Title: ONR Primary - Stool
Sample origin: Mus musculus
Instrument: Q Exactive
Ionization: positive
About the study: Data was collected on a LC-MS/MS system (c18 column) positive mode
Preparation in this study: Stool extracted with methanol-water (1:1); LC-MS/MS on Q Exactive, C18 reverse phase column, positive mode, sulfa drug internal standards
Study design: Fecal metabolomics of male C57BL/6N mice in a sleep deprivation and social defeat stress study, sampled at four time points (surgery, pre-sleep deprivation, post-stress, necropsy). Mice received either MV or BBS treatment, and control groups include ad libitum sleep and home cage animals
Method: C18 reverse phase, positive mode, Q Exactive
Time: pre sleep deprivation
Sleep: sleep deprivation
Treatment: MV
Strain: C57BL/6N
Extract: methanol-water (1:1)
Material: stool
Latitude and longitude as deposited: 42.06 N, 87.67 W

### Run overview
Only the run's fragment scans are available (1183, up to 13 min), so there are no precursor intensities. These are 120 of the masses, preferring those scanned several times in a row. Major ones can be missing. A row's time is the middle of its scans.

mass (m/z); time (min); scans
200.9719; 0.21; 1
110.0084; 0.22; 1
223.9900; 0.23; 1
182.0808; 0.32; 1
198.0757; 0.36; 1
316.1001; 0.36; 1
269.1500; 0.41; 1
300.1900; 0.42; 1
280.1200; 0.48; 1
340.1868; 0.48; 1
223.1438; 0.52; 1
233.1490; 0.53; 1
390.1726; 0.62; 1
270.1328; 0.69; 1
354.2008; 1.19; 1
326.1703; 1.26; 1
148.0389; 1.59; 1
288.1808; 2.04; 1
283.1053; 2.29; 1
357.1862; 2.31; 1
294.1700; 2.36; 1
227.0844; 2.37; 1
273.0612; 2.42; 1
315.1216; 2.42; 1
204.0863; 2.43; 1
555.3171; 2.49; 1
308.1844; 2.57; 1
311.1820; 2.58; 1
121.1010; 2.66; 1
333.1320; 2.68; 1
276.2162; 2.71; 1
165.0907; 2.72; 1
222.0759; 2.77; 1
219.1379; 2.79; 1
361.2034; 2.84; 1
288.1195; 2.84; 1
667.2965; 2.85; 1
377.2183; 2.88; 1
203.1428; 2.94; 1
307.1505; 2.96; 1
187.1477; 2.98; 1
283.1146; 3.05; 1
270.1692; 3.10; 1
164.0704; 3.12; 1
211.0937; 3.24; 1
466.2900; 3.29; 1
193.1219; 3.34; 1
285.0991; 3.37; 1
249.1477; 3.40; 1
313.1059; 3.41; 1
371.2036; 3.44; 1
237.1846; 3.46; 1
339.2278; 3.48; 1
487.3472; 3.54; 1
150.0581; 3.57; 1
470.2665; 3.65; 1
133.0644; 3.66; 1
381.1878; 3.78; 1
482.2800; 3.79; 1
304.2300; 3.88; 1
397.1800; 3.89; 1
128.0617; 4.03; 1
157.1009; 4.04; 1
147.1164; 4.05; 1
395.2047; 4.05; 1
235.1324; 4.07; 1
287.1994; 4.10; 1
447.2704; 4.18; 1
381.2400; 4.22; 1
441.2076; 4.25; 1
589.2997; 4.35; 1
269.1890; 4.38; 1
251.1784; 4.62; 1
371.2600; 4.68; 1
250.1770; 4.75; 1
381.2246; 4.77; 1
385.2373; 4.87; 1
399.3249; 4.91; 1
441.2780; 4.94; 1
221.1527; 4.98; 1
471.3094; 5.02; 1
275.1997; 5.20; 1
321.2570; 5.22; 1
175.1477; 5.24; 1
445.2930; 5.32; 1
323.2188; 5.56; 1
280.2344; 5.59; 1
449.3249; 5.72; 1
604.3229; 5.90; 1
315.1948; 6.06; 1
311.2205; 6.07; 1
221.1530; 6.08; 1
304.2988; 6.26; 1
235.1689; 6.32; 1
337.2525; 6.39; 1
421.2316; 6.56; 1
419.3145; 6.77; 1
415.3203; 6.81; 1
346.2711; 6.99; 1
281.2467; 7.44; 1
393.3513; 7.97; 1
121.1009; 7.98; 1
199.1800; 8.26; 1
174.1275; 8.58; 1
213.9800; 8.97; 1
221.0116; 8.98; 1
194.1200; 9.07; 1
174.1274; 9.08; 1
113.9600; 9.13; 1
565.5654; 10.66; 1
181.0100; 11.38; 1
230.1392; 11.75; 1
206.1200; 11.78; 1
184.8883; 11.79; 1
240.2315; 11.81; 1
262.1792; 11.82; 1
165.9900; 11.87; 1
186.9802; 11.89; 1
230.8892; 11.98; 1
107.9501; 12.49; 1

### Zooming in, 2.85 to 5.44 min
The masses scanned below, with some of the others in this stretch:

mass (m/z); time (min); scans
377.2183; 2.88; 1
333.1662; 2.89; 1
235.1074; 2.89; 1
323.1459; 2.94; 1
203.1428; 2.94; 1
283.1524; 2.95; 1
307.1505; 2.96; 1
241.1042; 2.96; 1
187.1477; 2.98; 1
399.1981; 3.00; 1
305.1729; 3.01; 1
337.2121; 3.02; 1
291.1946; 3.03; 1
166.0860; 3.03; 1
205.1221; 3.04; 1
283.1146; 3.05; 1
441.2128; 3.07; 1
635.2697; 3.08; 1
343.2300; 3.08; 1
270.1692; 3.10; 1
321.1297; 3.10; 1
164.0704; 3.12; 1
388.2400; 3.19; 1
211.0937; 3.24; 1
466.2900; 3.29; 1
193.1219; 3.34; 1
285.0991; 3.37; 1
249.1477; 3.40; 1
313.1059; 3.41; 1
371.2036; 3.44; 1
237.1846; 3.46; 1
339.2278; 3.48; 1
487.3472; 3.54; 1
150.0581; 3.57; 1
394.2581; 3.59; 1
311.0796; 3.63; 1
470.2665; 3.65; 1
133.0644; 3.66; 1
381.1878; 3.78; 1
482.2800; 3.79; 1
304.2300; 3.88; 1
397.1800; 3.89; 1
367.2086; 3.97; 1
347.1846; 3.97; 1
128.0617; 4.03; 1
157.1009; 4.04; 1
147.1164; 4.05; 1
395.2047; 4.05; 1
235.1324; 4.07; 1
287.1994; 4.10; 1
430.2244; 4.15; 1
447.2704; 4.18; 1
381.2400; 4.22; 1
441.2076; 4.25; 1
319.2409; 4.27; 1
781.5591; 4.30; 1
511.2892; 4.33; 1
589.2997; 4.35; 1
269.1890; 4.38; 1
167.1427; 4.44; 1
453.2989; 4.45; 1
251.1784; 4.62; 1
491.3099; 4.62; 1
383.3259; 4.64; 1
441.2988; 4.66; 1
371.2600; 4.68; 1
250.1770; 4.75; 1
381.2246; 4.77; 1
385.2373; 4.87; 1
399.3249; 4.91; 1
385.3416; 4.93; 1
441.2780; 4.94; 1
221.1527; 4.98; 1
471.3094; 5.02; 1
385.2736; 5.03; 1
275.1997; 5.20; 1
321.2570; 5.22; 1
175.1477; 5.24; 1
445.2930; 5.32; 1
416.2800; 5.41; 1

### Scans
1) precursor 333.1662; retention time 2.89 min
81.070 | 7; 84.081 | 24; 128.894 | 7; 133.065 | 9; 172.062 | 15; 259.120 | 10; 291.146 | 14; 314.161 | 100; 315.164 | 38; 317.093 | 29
Small ions: 84.081 C5H10N+, 81.070 C6H9+. Possible markers: 84.081 (lysine or pipecolate immonium).

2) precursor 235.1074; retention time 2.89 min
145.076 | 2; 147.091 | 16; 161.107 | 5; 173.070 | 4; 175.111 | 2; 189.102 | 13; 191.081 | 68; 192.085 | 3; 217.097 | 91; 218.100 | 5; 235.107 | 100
Mass differences fit H2O to 217.097, CH2O2 to 189.102. Tentatively 4-(2-hydroxyethyl)-6,7-dimethyl-1H-quinoxaline-2,3-dione, Cc1cc2[nH]c(=O)c(=O)n(CCO)c2cc1C (C12H14N2O3, [M+H]+).
Possible structures for C12H14N2O3 [M+H]+ (probability): 4-(2-hydroxyethyl)-6,7-dimethyl-1H-quinoxaline-2,3-dione, Cc1cc2[nH]c(=O)c(=O)n(CCO)c2cc1C, p=56%; not listed, p=44%

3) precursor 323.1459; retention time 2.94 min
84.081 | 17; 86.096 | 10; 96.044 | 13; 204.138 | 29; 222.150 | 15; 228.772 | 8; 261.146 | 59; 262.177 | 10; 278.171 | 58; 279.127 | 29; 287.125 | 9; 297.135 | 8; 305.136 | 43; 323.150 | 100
Mass differences fit H2O to 305.136, 2 H2O to 287.125. Small ions: 96.044 C5H6NO+, 86.096 C5H12N+, 84.081 C5H10N+. Possible markers: 86.096 (leucine or isoleucine immonium), 84.081 (lysine or pipecolate immonium).

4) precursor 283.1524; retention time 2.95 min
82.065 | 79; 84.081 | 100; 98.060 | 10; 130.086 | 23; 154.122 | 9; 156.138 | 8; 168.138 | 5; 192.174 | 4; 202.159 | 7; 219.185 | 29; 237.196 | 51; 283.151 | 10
Small ions: 154.122 C9H16NO+, 130.086 C6H12NO2+, 98.060 C5H8NO+, 84.081 C5H10N+, 82.065 C5H8N+. Possible markers: 84.081 (lysine or pipecolate immonium).

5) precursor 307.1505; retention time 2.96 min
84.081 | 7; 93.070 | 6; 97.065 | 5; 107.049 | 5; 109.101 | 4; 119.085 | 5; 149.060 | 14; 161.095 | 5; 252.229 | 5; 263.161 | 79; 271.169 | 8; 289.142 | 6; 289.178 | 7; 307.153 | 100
Mass differences fit CO2 to 263.161. Small ions: 119.085 C9H11+, 107.049 C7H7O+, 97.065 C6H9O+, 93.070 C7H9+, 84.081 C5H10N+.

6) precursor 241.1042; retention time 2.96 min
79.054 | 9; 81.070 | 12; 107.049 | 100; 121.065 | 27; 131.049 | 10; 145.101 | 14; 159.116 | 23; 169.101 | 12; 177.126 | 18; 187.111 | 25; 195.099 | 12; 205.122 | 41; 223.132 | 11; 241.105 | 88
Mass differences fit CH2O2 to 195.099. Best ion formula, uncertain: C10H18NaO5+. This ion alone may not settle the call.

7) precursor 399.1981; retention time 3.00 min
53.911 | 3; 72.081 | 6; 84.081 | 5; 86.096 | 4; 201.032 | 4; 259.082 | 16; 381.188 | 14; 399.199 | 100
Mass differences fit H2O to 381.188. Small ions: 86.096 C5H12N+, 84.081 C5H10N+, 72.081 C4H10N+. Possible markers: 86.096 (leucine or isoleucine immonium), 84.081 (lysine or pipecolate immonium).

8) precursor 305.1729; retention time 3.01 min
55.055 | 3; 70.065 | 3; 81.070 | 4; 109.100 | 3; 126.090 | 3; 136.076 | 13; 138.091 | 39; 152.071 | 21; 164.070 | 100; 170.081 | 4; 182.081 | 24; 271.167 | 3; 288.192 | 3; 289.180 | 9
Small ions: 138.091 C8H12NO+.

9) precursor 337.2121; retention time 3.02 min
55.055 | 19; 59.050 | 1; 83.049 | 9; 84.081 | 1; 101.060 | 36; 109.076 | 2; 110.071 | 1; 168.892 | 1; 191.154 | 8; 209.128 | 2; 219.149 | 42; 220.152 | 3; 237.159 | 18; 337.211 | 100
Mass differences fit C6H10O4 to 191.154. Best ion formula, uncertain: C18H29N2O4+. This scan alone may not settle the call.

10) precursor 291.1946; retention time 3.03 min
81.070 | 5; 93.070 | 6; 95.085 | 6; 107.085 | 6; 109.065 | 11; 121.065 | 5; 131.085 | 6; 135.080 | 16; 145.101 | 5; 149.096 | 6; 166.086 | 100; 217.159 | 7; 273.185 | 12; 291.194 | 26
Mass differences fit H2O to 273.185. Peaks explained: 273.185 C18H25O2+, 135.080 C9H11O+, 109.065 C7H9O+. Composition C18H27O3+; not identified further. Much of the strong signal is not assigned to this ion.

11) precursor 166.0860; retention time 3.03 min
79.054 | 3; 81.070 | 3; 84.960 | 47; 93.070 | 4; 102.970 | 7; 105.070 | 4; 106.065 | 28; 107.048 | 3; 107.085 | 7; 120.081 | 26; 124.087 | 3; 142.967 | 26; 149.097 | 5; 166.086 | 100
Mass differences fit CH2O2 to 120.081, C2H4O2 to 106.065. Ion C9H12NO2+, likely [M+H]+ of C9H11NO2; structure open.

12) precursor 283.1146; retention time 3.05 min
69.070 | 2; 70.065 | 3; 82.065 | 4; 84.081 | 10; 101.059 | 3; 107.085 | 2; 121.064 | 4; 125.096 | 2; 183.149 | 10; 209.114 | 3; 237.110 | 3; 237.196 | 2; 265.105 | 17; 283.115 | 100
Mass differences fit H2O to 265.105, CH2O2 to 237.110, C2H2O3 to 209.114. Small ions: 121.064 C8H9O+, 101.059 C5H9O2+, 84.081 C5H10N+, 82.065 C5H8N+, 70.065 C4H8N+. Possible markers: 84.081 (lysine or pipecolate immonium), 70.065 (proline immonium).

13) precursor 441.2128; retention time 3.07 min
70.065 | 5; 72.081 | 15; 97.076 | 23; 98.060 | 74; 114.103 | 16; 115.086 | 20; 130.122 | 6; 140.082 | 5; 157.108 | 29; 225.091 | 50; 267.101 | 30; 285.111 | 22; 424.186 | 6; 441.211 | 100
Ion C23H29N4O5+, likely [M+H]+ of C23H28N4O5; structure open.
Possible structures for C23H28N4O5 [M+H]+ (probability): N=C(N)NCCCCNC(=O)C1c2cc(CCC(=O)O)ccc2OC1c1ccc(O)cc1 (in silico), p=13%; N=C(N)NCCCCNC(=O)C1C(c2ccc(O)cc2)C(C(=O)O)C1c1ccc(O)cc1 (in silico), p=3%; not listed, p=84%

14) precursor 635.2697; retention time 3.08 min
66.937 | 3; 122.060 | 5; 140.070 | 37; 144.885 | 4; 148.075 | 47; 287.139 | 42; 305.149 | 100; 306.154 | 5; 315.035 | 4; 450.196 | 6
Best ion formula, uncertain: C31H41N2O12+. What was isolated is the M+2 isotope of that ion.

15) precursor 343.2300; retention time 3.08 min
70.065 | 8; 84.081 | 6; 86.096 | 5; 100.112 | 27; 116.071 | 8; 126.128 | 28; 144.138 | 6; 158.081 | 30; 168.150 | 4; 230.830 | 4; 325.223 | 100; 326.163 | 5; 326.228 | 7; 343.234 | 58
Best ion formula, uncertain: C18H32NO5+. What was isolated is the M+1 isotope of that ion.

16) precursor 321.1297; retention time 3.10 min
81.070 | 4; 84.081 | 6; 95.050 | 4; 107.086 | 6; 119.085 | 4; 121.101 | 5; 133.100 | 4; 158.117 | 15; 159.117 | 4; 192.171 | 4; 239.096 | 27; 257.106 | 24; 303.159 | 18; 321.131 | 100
Small ions: 158.117 C8H16NO2+, 133.100 C10H13+, 121.101 C9H13+, 107.086 C8H11+, 84.081 C5H10N+. Possible markers: 84.081 (lysine or pipecolate immonium).

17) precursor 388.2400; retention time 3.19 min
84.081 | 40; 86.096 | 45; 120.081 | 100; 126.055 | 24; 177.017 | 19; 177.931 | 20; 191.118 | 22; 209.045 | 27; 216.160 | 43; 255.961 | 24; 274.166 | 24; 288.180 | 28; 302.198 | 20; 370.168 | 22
Small ions: 126.055 C6H8NO2+, 120.081 C8H10N+, 86.096 C5H12N+, 84.081 C5H10N+. Possible markers: 120.081 (phenylalanine immonium), 86.096 (leucine or isoleucine immonium), 84.081 (lysine or pipecolate immonium).

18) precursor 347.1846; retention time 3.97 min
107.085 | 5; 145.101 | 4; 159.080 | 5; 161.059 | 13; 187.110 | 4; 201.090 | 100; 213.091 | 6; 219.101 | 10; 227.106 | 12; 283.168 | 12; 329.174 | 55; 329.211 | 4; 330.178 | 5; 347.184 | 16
Assigned ions: 329.174 C20H25O4+, 283.168 C19H23O2+, 201.090 C13H13O2+, 161.059 C10H9O2+. Composition C20H27O5+; not identified further.

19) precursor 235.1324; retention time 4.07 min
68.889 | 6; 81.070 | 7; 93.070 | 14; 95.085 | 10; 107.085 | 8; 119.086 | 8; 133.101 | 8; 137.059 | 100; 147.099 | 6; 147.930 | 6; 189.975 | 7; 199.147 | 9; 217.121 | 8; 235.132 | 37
Composition C14H19O3+; not identified further.

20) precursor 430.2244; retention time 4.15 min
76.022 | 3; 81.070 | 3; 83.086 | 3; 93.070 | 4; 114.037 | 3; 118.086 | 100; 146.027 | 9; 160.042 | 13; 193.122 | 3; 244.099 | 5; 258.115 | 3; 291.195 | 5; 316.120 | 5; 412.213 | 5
Small ions: 118.086 C5H12NO2+. Candidate ion formulas, none certain: C21H36NO6S+, score 0.90. Top candidate: [M+H]+ of C21H35NO6S.

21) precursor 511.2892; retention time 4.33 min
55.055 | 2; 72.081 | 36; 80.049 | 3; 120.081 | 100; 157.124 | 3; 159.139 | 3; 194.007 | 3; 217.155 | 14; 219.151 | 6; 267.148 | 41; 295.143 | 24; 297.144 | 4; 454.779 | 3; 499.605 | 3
Ion C28H39N4O5+, likely [M+H]+ of C28H38N4O5; structure open.
Possible structures for C28H38N4O5 [M+H]+ (probability): CC(C)C(NC(=O)C(NC(=O)C(Cc1ccccc1)NC(=O)C(N)Cc1ccccc1)C(C)C)C(=O)O (in silico), p=20%; Bilaid A, CC(C)C(NC(=O)C(N)Cc1ccccc1)C(=O)NC(C(=O)NC(Cc1ccccc1)C(=O)O)C(C)C, p=4%; not listed, p=76%

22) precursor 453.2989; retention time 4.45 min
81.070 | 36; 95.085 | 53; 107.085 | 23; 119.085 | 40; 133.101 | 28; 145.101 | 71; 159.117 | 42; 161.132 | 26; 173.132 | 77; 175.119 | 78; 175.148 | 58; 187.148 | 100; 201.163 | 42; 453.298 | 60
Composition C29H41O4+; not identified further. This ion alone may not settle the call.

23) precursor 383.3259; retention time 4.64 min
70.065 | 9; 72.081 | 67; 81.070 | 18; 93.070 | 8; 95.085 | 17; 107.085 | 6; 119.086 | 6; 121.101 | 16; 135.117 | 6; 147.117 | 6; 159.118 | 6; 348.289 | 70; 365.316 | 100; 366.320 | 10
Ion C22H43N2O3+, likely [M+H]+ of C22H42N2O3; structure open.

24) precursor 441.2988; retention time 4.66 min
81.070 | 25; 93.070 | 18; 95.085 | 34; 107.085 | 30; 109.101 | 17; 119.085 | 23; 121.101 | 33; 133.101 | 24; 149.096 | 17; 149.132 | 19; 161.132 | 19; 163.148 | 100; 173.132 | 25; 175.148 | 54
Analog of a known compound (CC1(C(=O)O)CCC2(C)CCC3(C)C(=C2C1)CC(=O)C1C2(C)CCC(=O)C(C)(C)C2CCC13C); mass difference -28.0313, -C2H4. That gives C28H40O4 ([M+H]+). The scaffold is a hypothesis.

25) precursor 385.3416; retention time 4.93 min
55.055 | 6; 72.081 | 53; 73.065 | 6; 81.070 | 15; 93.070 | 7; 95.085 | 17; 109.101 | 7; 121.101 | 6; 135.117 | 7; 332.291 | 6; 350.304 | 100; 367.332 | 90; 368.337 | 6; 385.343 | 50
Ion C22H45N2O3+, likely [M+H]+ of C22H44N2O3; structure open.

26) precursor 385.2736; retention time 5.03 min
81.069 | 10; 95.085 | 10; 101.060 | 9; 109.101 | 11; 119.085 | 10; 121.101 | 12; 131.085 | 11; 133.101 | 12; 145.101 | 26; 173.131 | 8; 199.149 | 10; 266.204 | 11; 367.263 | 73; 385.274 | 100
Composition C25H37O3+; not identified further.

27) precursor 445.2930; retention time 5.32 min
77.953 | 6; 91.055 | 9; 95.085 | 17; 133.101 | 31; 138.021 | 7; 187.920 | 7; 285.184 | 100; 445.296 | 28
Fragment formulas: 285.184 C19H25O2+, 133.101 C10H13+, 95.085 C7H11+, 91.055 C7H7+. Composition C27H41O5+; not identified further.

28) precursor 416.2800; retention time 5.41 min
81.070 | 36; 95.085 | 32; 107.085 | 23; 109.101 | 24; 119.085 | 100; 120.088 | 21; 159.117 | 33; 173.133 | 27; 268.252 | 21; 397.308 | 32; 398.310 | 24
Small ions: 159.117 C12H15+, 119.085 C9H11+, 109.101 C8H13+, 95.085 C7H11+, 81.070 C6H9+.

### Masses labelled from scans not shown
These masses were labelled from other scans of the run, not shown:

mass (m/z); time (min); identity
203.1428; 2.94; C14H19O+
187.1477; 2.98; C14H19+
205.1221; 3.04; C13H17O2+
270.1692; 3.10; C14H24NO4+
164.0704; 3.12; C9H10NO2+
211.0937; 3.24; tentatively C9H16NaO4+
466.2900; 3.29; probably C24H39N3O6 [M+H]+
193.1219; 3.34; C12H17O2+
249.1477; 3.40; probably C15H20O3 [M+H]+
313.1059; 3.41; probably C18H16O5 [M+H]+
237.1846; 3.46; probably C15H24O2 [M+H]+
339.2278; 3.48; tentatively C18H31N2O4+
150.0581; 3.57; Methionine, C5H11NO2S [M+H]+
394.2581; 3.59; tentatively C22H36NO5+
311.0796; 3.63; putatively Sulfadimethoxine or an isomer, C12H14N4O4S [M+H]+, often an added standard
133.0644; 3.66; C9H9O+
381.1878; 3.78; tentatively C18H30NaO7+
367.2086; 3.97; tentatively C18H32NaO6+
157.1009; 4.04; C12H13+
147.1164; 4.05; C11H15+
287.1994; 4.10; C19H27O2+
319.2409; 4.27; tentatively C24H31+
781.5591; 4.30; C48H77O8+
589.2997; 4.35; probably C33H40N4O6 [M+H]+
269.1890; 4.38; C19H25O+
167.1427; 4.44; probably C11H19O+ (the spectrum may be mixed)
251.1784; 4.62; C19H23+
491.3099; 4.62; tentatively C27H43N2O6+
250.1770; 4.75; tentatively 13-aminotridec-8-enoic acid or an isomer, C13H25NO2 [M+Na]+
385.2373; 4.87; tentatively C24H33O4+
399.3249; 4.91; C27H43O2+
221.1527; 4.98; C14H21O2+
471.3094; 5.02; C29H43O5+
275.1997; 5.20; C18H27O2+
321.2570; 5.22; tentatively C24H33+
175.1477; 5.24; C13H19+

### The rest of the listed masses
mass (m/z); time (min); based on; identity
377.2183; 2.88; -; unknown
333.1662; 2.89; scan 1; unknown
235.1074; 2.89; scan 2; tentatively 4-(2-hydroxyethyl)-6,7-dimethyl-1H-quinoxaline-2,3-dione, C12H14N2O3 [M+H]+
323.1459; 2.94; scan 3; unknown
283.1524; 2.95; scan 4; unknown
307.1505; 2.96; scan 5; unknown
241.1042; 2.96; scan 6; tentatively C10H18NaO5+
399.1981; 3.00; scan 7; unknown
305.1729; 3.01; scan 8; unknown
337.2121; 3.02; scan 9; tentatively C18H29N2O4+
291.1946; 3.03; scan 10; probably C18H27O3+ (the spectrum may be mixed)
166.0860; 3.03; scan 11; probably C9H11NO2 [M+H]+
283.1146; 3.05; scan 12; unknown
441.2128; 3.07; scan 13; probably C23H28N4O5 [M+H]+
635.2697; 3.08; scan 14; perhaps an isotope peak of C31H41N2O12+
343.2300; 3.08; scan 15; perhaps an isotope peak of C18H32NO5+
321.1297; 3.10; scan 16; unknown
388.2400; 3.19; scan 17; unknown
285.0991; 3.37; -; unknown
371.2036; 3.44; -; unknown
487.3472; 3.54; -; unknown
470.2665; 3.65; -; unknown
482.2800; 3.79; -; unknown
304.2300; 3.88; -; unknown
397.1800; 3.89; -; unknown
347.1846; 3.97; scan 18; C20H27O5+
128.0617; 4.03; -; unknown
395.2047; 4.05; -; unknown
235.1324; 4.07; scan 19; C14H19O3+
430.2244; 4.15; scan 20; unknown
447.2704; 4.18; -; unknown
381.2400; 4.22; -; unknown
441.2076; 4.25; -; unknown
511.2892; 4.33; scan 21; probably C28H38N4O5 [M+H]+
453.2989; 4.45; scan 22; probably C29H41O4+
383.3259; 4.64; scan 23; probably C22H42N2O3 [M+H]+
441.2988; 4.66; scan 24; probably C28H40O4 [M+H]+
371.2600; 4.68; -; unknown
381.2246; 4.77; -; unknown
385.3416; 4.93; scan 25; probably C22H44N2O3 [M+H]+
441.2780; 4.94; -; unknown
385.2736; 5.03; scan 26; C25H37O3+
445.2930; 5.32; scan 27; C27H41O5+
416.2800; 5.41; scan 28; unknown